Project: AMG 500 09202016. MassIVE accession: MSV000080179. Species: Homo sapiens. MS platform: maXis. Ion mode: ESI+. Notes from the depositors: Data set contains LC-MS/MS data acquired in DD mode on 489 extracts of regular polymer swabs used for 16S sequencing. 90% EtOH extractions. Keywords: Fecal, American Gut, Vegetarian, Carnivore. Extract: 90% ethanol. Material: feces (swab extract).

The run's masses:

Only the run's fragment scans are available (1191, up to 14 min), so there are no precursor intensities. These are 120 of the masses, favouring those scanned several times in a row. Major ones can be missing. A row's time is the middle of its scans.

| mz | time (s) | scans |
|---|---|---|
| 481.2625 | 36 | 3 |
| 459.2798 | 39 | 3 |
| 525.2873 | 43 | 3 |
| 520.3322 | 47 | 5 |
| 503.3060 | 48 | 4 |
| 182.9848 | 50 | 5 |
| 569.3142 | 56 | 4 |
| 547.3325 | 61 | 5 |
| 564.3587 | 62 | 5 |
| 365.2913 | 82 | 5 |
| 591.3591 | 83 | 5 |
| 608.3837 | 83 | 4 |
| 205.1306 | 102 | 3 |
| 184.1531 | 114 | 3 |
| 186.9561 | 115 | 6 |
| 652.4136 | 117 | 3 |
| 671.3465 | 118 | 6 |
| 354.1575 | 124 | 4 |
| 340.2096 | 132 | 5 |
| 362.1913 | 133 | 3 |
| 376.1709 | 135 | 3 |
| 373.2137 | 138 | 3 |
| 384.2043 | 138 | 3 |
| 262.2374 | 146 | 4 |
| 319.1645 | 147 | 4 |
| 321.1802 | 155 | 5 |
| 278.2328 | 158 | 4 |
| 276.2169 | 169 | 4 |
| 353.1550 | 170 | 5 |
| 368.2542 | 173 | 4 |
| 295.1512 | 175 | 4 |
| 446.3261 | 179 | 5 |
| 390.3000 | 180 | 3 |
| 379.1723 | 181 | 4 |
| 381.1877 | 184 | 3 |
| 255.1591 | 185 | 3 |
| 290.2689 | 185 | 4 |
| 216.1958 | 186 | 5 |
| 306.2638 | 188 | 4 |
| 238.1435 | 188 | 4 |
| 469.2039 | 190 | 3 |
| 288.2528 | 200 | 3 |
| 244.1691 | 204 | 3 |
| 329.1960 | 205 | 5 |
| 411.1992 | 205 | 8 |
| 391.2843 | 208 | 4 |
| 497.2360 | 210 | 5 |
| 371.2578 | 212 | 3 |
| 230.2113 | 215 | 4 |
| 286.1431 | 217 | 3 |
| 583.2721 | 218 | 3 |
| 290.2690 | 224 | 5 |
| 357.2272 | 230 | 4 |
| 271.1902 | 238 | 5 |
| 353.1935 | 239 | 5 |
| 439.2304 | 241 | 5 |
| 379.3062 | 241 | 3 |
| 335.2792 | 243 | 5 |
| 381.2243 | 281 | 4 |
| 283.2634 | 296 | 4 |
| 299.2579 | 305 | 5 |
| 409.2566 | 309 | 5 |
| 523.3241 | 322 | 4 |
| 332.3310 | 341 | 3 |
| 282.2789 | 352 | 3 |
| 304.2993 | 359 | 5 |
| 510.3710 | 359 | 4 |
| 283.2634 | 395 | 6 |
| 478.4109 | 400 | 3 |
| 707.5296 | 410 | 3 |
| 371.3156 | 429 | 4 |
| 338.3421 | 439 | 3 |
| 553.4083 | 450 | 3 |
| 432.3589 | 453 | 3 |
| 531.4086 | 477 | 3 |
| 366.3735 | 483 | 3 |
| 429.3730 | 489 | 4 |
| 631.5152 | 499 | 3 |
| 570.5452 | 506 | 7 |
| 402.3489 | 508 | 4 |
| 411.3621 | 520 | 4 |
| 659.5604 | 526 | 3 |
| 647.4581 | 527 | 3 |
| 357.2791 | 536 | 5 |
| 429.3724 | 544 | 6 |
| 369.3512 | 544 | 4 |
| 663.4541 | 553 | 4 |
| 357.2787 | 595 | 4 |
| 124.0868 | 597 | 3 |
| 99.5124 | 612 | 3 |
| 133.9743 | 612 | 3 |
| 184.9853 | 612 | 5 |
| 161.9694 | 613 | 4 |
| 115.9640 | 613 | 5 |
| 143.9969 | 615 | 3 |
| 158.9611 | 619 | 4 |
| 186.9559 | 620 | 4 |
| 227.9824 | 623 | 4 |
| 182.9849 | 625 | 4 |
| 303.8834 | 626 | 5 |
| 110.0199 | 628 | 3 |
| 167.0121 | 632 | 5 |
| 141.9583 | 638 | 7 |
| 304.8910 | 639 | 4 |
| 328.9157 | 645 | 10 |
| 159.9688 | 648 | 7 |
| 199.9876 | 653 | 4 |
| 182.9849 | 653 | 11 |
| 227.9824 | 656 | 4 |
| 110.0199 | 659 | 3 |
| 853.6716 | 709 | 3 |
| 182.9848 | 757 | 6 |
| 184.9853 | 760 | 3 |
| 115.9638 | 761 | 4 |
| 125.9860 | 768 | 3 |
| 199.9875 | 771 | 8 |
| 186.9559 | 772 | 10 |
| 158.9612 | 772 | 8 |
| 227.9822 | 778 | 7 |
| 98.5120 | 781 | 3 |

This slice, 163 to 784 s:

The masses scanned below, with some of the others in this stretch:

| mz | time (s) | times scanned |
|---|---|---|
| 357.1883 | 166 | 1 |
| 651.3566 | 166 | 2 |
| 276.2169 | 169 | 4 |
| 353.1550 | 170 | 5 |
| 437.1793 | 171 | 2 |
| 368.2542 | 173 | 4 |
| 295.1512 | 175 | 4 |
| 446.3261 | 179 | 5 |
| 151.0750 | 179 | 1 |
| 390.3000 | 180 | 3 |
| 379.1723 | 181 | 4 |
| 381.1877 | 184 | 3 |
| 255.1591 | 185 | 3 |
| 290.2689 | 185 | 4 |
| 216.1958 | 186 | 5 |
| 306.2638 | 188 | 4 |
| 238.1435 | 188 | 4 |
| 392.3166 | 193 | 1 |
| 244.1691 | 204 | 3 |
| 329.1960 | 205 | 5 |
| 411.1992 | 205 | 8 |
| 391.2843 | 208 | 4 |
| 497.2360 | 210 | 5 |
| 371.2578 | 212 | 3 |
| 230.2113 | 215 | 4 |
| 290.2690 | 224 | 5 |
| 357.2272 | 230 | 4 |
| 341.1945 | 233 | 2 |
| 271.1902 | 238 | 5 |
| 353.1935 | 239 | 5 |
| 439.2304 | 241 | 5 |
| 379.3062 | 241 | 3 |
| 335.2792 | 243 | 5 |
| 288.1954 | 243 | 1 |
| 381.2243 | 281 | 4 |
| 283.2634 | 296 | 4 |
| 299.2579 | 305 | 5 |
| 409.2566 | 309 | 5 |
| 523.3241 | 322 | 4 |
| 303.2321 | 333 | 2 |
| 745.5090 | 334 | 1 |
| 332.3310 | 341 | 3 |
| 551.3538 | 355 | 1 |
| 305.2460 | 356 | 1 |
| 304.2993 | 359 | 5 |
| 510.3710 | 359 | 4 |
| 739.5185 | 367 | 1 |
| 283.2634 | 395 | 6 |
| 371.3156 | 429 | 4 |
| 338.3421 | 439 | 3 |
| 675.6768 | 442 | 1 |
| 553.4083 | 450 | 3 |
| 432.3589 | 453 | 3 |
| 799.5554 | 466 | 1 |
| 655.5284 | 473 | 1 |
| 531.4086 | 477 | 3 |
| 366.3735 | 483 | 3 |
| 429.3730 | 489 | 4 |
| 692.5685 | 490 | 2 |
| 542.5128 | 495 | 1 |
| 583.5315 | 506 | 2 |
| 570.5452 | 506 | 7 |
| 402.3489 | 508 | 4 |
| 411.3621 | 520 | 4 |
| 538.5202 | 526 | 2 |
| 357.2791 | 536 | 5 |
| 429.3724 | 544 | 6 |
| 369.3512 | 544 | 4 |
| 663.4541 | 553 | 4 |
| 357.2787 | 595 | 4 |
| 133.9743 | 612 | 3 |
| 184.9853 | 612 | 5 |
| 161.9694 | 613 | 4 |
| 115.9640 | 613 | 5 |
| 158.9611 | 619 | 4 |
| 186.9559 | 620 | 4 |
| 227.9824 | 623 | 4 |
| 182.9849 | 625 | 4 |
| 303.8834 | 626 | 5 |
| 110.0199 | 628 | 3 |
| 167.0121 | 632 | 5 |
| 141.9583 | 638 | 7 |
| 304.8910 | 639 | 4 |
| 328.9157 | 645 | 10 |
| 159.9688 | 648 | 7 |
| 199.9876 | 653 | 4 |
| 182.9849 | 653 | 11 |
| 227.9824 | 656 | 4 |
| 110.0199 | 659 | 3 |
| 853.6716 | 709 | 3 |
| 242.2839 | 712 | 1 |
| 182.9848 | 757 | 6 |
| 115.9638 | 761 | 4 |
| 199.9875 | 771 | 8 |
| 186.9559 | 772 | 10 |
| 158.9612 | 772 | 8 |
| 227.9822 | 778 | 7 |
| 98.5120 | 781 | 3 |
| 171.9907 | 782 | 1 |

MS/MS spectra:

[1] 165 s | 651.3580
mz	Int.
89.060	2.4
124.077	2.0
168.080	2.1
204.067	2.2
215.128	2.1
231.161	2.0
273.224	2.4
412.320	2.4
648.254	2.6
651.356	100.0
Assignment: The ion is C29H56NaO14+. Another ion of the same compound would help confirm this.

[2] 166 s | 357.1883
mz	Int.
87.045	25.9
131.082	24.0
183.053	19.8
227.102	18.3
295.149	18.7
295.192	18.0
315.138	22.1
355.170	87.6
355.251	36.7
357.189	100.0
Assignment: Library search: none. No formula scored well. Low-mass fragments fit 87.045 C4H7O2+.

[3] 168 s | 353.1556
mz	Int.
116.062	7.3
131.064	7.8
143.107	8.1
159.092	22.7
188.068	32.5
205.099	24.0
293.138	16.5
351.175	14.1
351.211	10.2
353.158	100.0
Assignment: Tentative composition C16H26NaO7+. This scan alone may not settle the call.

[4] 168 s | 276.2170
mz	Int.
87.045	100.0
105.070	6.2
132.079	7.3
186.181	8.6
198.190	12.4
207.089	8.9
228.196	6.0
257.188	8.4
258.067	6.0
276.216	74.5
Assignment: The ion is C14H30NO4+. This scan alone may not settle the call.

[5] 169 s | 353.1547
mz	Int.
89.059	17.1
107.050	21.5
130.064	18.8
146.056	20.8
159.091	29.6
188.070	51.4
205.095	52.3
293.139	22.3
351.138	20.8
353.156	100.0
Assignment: Tentative composition C16H26NaO7+. This scan alone may not settle the call. Some main peaks are unassigned, so the spectrum may be mixed.

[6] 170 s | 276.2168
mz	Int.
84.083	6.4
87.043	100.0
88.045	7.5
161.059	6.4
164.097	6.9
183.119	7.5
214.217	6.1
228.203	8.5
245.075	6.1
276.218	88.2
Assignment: Tentative composition C14H30NO4+.
Peak formulas, by exact mass:
  87.043 = C4H7O2+
  214.217 = C13H28NO+ (CH2O3 lost)
  276.218 = precursor

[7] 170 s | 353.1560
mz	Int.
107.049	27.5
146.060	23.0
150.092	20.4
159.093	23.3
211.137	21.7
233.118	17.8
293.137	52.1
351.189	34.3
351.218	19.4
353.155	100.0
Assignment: Tentative composition C16H26NaO7+. This scan alone may not settle the call. Some main peaks are unassigned, so the spectrum may be mixed.

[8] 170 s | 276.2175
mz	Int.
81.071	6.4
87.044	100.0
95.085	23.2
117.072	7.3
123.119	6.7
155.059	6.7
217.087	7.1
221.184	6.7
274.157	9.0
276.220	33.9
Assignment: Tentative composition C14H30NO4+.
Peak formulas, by exact mass:
  87.044 = C4H7O2+
  95.085 = C7H11+

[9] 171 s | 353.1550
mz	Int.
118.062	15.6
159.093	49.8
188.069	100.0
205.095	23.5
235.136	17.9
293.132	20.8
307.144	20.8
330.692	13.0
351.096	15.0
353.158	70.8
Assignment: Tentative composition C16H26NaO7+. This scan alone may not settle the call. Some main peaks are unassigned, so the spectrum may be mixed.

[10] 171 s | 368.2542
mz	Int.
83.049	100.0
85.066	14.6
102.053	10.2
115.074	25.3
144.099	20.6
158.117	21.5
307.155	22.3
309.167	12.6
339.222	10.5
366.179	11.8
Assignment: Tentative composition C19H34N3O4+.
Peak formulas, by exact mass:
  83.049 = C5H7O+
  115.074 = C6H11O2+
  158.117 = C8H16NO2+

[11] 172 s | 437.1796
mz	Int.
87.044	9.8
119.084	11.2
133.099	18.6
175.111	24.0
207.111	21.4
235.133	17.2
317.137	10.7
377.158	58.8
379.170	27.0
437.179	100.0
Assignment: The ion is C20H30NaO9+. This scan alone may not settle the call.
Peak formulas, by exact mass:
  87.044 = C4H7O2+
  175.111 = C12H15O+
  235.133 = C14H19O3+
  379.170 = C18H28NaO7+ (C2H2O2 lost)
  437.179 = precursor

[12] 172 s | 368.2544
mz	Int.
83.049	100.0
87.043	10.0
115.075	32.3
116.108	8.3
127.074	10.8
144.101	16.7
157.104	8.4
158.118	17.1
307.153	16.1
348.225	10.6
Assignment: Ion C19H34N3O4+, likely [M+H]+ of C19H33N3O4; structure open.
Peak formulas, by exact mass:
  83.049 = C5H7O+
  115.075 = C6H11O2+
  144.101 = C7H14NO2+

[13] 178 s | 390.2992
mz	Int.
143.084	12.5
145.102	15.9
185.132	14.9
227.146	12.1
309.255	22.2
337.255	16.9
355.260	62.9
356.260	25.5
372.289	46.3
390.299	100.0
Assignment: The ion is C24H40NO3+.

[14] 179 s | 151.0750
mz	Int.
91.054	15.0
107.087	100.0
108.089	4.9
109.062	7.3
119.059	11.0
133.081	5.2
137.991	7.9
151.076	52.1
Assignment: The ion is C9H11O2+. This scan alone may not settle the call.

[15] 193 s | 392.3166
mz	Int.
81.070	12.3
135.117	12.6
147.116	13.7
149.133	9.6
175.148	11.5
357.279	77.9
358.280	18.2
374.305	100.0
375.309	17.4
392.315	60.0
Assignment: Tentatively CC(CCC(=O)O)C1CCC2C3C(O)CC4CC(N)CCC4(C)C3CCC12C or a related isomer (C24H41NO3, [M+H]+). Class: Steroids and steroid derivatives.
Candidates for C24H41NO3 [M+H]+, with the chance of each:
  0.11 CC(CCC(=O)O)C1CCC2C3C(O)CC4CC(N)CCC4(C)C3CCC12C
  0.08 CC(CCC(=O)O)C1CCC2C3CCC4CC(N)CCC4(C)C3CC(O)C12C
  0.81 not listed
Peak formulas, by exact mass:
  81.070 = C6H9+
  135.117 = C10H15+
  147.116 = C11H15+
  175.148 = C13H19+
  357.279 = C24H37O2+ (H2O + NH3 lost)
  374.305 = C24H40NO2+ (H2O lost)
  392.315 = precursor

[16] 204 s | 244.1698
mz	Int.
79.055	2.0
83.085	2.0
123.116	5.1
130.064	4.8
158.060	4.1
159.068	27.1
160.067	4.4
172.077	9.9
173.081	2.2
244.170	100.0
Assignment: [M+H]+ of C16H21NO; best candidate, uncertain: HHQ, CCCCCCCc1cc(=O)c2ccccc2[nH]1. Class: Quinolines and derivatives. This scan alone may not settle the call.
Candidates for C16H21NO [M+H]+, with the chance of each:
  0.55 HHQ, CCCCCCCc1cc(=O)c2ccccc2[nH]1
  0.11 2-(5-methylhexyl)-1H-quinolin-4-one, CC(C)CCCCc1cc(=O)c2ccccc2[nH]1
  0.04 2-hexyl-1-methylquinolin-4-one, CCCCCCc1cc(=O)c2ccccc2n1C
  0.30 not listed
Peak formulas, by exact mass:
  79.055 = C6H7+
  83.085 = C6H11+
  123.116 = C9H15+
  130.064 = C9H8N+
  158.060 = C10H8NO+ (C6H14 lost)
  159.068 = C10H9NO+•
  244.170 = precursor

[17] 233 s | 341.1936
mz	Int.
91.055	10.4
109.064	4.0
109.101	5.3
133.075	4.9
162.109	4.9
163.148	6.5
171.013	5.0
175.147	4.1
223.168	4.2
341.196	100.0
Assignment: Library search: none. No formula scored well. Low-mass fragments fit 163.148 C12H19+, 133.075 C8H9N2+, 109.101 C8H13+.

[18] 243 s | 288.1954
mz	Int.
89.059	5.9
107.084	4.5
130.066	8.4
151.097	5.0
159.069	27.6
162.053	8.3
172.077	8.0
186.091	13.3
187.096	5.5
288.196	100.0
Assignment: The ion is C18H26NO2+.

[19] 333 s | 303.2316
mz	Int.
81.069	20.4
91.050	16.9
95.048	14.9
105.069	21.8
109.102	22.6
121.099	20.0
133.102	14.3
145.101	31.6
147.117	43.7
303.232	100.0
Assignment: The ion is C20H31O2+.

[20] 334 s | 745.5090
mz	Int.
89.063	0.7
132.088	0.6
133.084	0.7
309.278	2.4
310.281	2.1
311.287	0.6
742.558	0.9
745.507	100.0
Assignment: Tentative composition C38H74NaO12+. This scan alone may not settle the call.

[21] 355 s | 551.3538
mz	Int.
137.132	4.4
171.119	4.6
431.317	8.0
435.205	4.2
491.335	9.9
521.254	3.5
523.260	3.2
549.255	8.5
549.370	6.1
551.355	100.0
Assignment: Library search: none. No formula scored well. Low-mass fragments fit 137.132 C10H17+.

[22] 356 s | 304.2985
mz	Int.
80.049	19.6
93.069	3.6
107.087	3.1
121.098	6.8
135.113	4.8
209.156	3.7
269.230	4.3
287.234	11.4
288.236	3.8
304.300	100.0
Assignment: The ion is C21H38N+. This scan alone may not settle the call.

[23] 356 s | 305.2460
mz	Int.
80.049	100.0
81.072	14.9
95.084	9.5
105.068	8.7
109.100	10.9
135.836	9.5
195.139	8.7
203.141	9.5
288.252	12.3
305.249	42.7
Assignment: Tentative composition C20H33O2+. This scan alone may not settle the call.

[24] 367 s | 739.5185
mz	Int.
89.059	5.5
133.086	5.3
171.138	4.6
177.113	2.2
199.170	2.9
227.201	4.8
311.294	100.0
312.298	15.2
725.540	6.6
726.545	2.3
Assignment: [M+H]+ of C38H74O13; probably CCCCCCCCCCCCCCCCCC(=O)OCCOCCOCCOCCOCCOCCOCCOCCOCCOCC(=O)O or a near isomer. Class: Carboxylic acids and derivatives.
Peak formulas, by exact mass:
  89.059 = C4H9O2+
  133.086 = C6H13O3+
  171.138 = C10H19O2+
  227.201 = C14H27O2+
  311.294 = C20H39O2+

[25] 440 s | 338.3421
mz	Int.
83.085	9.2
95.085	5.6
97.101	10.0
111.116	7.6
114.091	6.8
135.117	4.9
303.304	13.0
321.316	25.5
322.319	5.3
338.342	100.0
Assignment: C22H43NO, seen as [M+H]+: FA 22:1 amide. Class: fatty acid amide.
Peak formulas, by exact mass:
  83.085 = C6H11+
  95.085 = C7H11+
  97.101 = C7H13+
  111.116 = C8H15+
  114.091 = C6H12NO+
  135.117 = C10H15+
  303.304 = C22H39+ (H2O + NH3 lost)
  321.316 = C22H41O+ (NH3 lost)
  338.342 = precursor

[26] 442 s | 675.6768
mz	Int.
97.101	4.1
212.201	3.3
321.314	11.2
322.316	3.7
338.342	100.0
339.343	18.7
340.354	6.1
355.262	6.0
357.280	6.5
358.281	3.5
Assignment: Appears at about the same time as scan 25, and together they fit one molecule, C22H43NO, as [M+H]+ there and [2M+H]+ here. So this ion is probably C44H87N2O2+.
Peak formulas, by exact mass:
  97.101 = C7H13+
  321.314 = C22H41O+
  338.342 = C22H44NO+

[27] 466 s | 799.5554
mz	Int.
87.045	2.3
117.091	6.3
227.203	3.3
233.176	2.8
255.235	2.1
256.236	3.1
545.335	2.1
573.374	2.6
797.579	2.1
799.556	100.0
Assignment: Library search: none. No formula scored well. Low-mass fragments fit 117.091 C6H13O2+.

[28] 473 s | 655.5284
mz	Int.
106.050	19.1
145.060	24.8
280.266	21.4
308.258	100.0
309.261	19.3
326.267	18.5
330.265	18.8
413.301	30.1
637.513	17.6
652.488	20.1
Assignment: Ion C37H71N2O7+, likely [M+H]+ of C37H70N2O7; structure open. Class: Carboxylic acids and derivatives.
Candidates for C37H70N2O7 [M+H]+, with the chance of each:
  0.49 CC(C)CCCCCCCCCCCC(=O)OC(CCCCCCCCCCCC(C)C)CC(=O)NCC(=O)NC(CO)C(=O)O
  0.05 NAGlySer 15:0/17:0, CCCCCCCCCCCCCCC(=O)OC(CCCCCCCC)CCCCCCCC(=O)NCC(=O)NC(CO)C(=O)O
  0.46 not listed
Peak formulas, by exact mass:
  106.050 = C3H8NO3+
  145.060 = C5H9N2O3+
  308.258 = C19H34NO2+
  326.267 = C19H36NO3+
  330.265 = C21H34N2O+•
  413.301 = C22H41N2O5+
  637.513 = C37H69N2O6+ (H2O lost)

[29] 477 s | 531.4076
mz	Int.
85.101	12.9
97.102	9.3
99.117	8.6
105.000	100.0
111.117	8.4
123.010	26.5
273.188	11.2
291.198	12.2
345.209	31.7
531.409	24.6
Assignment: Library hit: CCCCCCCCCCCCOC(=O)CCSCCC(=O)OCCCCCCC(O)CCCCC; C30H58O5S; [M+H]+. Branching and double-bond position are not determined by this spectrum. (Carboxylic acids and derivatives).
Peak formulas, by exact mass:
  85.101 = C6H13+
  99.117 = C7H15+
  105.000 = C3H5O2S+
  111.117 = C8H15+
  123.010 = C3H7O3S+
  273.188 = C15H29O2S+
  291.198 = C15H31O3S+
  345.209 = C18H33O4S+
  531.409 = precursor

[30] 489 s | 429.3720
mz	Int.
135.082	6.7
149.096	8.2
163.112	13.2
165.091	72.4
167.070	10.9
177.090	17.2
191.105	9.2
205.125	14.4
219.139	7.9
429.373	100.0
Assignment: The ion is C29H49O2+.
Peak formulas, by exact mass:
  149.096 = C10H13O+
  163.112 = C11H15O+
  165.091 = C10H13O2+
  177.090 = C11H13O2+
  429.373 = precursor

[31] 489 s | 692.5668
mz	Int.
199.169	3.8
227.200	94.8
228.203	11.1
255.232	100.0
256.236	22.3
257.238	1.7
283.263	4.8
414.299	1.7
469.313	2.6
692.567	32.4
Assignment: Ion C38H78NO9+, likely [M+NH4]+ of C38H74O9; structure open.
Candidates for C38H74O9 [M+NH4]+, with the chance of each:
  0.22 CCCCCCCCCCCCCC(=O)OCCOCCOCCOCCOCCOCCOC(=O)CCCCCCCCCCC (in silico)
  0.78 not listed
Peak formulas, by exact mass:
  227.200 = C14H27O2+
  255.232 = C16H31O2+
  283.263 = C18H35O2+
  692.567 = precursor

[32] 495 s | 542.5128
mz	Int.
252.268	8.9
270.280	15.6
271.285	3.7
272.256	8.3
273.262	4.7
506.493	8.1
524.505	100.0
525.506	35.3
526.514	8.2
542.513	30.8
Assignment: Ion C33H68NO4+, likely [M+H]+ of C33H67NO4; structure open. Class: Sphingolipids.
Peak formulas, by exact mass:
  252.268 = C17H34N+
  270.280 = C17H36NO+
  506.493 = C33H64NO2+ (2 H2O lost)
  524.505 = C33H66NO3+ (H2O lost)
  542.513 = precursor

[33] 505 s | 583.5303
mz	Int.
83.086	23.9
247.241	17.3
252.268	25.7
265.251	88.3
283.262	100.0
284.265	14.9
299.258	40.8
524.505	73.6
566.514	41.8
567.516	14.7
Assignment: Ion C36H71O5+, likely [M+H]+ of C36H70O5; structure open.
Peak formulas, by exact mass:
  83.086 = C6H11+
  247.241 = C18H31+
  265.251 = C18H33O+
  283.262 = C18H35O2+
  299.258 = C18H35O3+

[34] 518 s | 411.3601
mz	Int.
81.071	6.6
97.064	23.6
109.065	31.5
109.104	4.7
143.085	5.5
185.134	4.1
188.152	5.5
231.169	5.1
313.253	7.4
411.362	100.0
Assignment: Tentative composition C29H47O+. This scan alone may not settle the call.
Candidates for C29H46O [M+H]+, with the chance of each:
  0.05 CCC(=CCC(C)C)C(C)C1CCC2C3CCC4=CC(=O)CCC4(C)C3CCC12C
  0.05 Stigmasta-4,22-dien-3-one, CCC(C=CC(C)C1CCC2C3CCC4=CC(=O)CCC4(C)C3CCC12C)C(C)C
  0.04 C=C(CCC(C)C1CCC2C3CCC4=CC(=O)CCC4(C)C3CCC12C)C(C)(C)C
  0.03 C=C(C)C(C)(C)CCC(C)C1CCC2C3CCC4=CC(=O)CCC4(C)C3CCC12C
  0.83 not listed
Peak formulas, by exact mass:
  81.071 = C6H9+
  97.064 = C6H9O+
  109.065 = C7H9O+
  143.085 = C11H11+
  313.253 = C22H33O+ (C7H14 lost)
  411.362 = precursor

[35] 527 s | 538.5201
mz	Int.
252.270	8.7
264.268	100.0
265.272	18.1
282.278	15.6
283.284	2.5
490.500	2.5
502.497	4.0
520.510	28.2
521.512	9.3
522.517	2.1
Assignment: Lipid: Cer 18:1;O2/16:0 (C34H67NO3, [M+H]+).
Peak formulas, by exact mass:
  264.268 = C18H34N+
  282.278 = C18H36NO+
  520.510 = C34H66NO2+ (H2O lost)

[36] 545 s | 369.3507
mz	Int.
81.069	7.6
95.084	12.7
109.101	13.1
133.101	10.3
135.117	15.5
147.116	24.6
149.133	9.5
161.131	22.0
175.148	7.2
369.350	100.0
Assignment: The ion is C27H45+. Class: Steroids and steroid derivatives.
Peak formulas, by exact mass:
  81.069 = C6H9+
  95.084 = C7H11+
  109.101 = C8H13+
  133.101 = C10H13+
  135.117 = C10H15+
  147.116 = C11H15+
  161.131 = C12H17+
  175.148 = C13H19+
  369.350 = precursor

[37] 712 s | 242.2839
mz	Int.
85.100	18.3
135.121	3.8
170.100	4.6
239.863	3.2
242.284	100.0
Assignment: The ion is C16H36N+. Class: Organonitrogen compounds.
Peak formulas, by exact mass:
  85.100 = C6H13+
  242.284 = precursor

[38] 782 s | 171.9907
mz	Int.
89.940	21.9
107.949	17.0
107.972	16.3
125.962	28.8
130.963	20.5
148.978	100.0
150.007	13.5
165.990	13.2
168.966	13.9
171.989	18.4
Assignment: Reads as inorganic or metal-containing ion.

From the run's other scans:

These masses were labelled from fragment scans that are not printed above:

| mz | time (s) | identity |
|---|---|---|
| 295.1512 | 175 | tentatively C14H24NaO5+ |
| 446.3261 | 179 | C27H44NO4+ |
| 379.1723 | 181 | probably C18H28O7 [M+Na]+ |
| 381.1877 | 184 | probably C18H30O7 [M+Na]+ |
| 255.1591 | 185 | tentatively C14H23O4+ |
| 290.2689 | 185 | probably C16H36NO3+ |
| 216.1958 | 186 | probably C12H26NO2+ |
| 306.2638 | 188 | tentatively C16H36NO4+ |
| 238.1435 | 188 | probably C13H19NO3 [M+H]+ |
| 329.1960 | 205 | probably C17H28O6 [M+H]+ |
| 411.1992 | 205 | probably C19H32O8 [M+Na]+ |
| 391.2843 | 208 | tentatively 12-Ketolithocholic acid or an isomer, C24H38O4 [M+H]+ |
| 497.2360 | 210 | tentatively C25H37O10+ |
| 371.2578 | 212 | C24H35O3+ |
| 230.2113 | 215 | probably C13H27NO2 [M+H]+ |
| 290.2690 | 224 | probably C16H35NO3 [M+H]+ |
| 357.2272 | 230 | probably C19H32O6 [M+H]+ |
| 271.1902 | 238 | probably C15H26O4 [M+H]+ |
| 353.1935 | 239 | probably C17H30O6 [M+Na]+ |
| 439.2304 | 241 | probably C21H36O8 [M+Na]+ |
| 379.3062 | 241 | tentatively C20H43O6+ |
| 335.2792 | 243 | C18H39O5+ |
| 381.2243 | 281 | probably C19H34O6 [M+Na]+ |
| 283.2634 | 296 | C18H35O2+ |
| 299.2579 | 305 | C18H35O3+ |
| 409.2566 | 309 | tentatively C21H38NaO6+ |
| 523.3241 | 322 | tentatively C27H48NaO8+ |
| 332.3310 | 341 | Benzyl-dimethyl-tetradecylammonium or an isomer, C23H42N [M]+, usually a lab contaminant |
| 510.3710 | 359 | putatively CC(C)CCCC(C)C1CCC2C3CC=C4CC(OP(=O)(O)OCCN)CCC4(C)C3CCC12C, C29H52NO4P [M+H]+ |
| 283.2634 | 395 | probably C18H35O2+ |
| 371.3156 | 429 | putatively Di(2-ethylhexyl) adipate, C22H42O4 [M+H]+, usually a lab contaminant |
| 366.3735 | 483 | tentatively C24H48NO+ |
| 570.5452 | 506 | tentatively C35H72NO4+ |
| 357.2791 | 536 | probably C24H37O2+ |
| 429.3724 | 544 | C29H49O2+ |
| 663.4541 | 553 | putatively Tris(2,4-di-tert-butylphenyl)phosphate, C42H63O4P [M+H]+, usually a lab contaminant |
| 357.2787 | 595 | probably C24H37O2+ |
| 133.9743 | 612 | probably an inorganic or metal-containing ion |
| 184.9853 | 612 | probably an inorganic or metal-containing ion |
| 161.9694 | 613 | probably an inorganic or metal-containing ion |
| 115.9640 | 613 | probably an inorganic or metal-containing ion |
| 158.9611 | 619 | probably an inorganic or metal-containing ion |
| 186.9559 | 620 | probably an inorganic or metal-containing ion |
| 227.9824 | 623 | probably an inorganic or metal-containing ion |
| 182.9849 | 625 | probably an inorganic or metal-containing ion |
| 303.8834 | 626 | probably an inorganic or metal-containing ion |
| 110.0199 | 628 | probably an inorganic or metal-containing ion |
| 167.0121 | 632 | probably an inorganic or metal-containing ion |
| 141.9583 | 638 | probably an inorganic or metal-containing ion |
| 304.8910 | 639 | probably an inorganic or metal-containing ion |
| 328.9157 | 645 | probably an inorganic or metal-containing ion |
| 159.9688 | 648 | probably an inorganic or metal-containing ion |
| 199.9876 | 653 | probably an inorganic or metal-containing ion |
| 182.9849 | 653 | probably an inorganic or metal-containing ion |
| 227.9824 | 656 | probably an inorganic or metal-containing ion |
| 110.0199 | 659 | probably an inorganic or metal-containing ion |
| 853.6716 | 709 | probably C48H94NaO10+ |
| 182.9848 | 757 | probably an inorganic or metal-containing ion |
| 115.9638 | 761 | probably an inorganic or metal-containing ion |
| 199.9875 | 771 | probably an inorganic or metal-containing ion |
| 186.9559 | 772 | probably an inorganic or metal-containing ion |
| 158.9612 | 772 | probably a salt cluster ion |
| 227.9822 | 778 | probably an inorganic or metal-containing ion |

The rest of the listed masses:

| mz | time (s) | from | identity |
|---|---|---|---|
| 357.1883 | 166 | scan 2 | no label |
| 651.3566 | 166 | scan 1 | probably C29H56NaO14+ |
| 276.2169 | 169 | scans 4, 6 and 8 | probably C14H30NO4+ |
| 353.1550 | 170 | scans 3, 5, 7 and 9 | tentatively C16H26NaO7+ |
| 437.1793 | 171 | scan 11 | probably C20H30NaO9+ |
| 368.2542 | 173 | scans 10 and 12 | probably C19H33N3O4 [M+H]+ |
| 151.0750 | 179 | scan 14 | probably C9H11O2+ |
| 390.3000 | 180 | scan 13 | probably C24H40NO3+ |
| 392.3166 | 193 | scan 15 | tentatively CC(CCC(=O)O)C1CCC2C3C(O)CC4CC(N)CCC4(C)C3CCC12C or an isomer, C24H41NO3 [M+H]+ |
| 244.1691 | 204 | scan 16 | tentatively HHQ, C16H21NO [M+H]+ |
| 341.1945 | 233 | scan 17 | no label |
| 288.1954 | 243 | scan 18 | probably C18H26NO2+ |
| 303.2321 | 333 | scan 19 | probably C20H31O2+ |
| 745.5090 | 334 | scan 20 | tentatively C38H74NaO12+ |
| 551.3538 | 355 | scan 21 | no label |
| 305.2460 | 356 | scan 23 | tentatively C20H33O2+ |
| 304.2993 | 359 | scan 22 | probably C21H38N+ |
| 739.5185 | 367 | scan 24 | likely CCCCCCCCCCCCCCCCCC(=O)OCCOCCOCCOCCOCCOCCOCCOCCOCCOCC(=O)O or an isomer, C38H74O13 [M+H]+, usually a lab contaminant |
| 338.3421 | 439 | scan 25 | putatively FA 22:1 amide, C22H43NO [M+H]+, usually a lab contaminant |
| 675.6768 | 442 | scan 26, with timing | probably [2M+H]+ of the molecule that gives 338.3421 (putatively FA 22:1 amide), usually a lab contaminant |
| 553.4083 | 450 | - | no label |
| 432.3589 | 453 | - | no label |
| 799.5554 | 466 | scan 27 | no label |
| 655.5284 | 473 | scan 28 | probably C37H70N2O7 [M+H]+ |
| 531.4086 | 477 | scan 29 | putatively CCCCCCCCCCCCOC(=O)CCSCCC(=O)OCCCCCCC(O)CCCCC or an isomer, C30H58O5S [M+H]+, usually a lab contaminant |
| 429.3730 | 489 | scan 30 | C29H49O2+ |
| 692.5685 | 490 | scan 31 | probably C38H74O9 [M+NH4]+ |
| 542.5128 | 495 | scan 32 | probably C33H67NO4 [M+H]+ |
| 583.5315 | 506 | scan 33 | probably C36H70O5 [M+H]+ |
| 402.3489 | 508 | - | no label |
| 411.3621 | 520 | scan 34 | tentatively C29H47O+ |
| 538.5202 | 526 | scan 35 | Cer 18:1;O2/16:0, C34H67NO3 [M+H]+ |
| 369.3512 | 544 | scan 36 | C27H45+ |
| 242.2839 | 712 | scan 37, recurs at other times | C16H36N+ (perhaps background, or a peak's tail) |
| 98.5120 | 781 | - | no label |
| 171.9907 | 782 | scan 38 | probably an inorganic or metal-containing ion |

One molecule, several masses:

- At 439 s, 2 masses probably come from one molecule, putatively FA 22:1 amide (C22H43NO), usually a lab contaminant: 338.3421 [M+H]+ and 675.6768 [2M+H]+.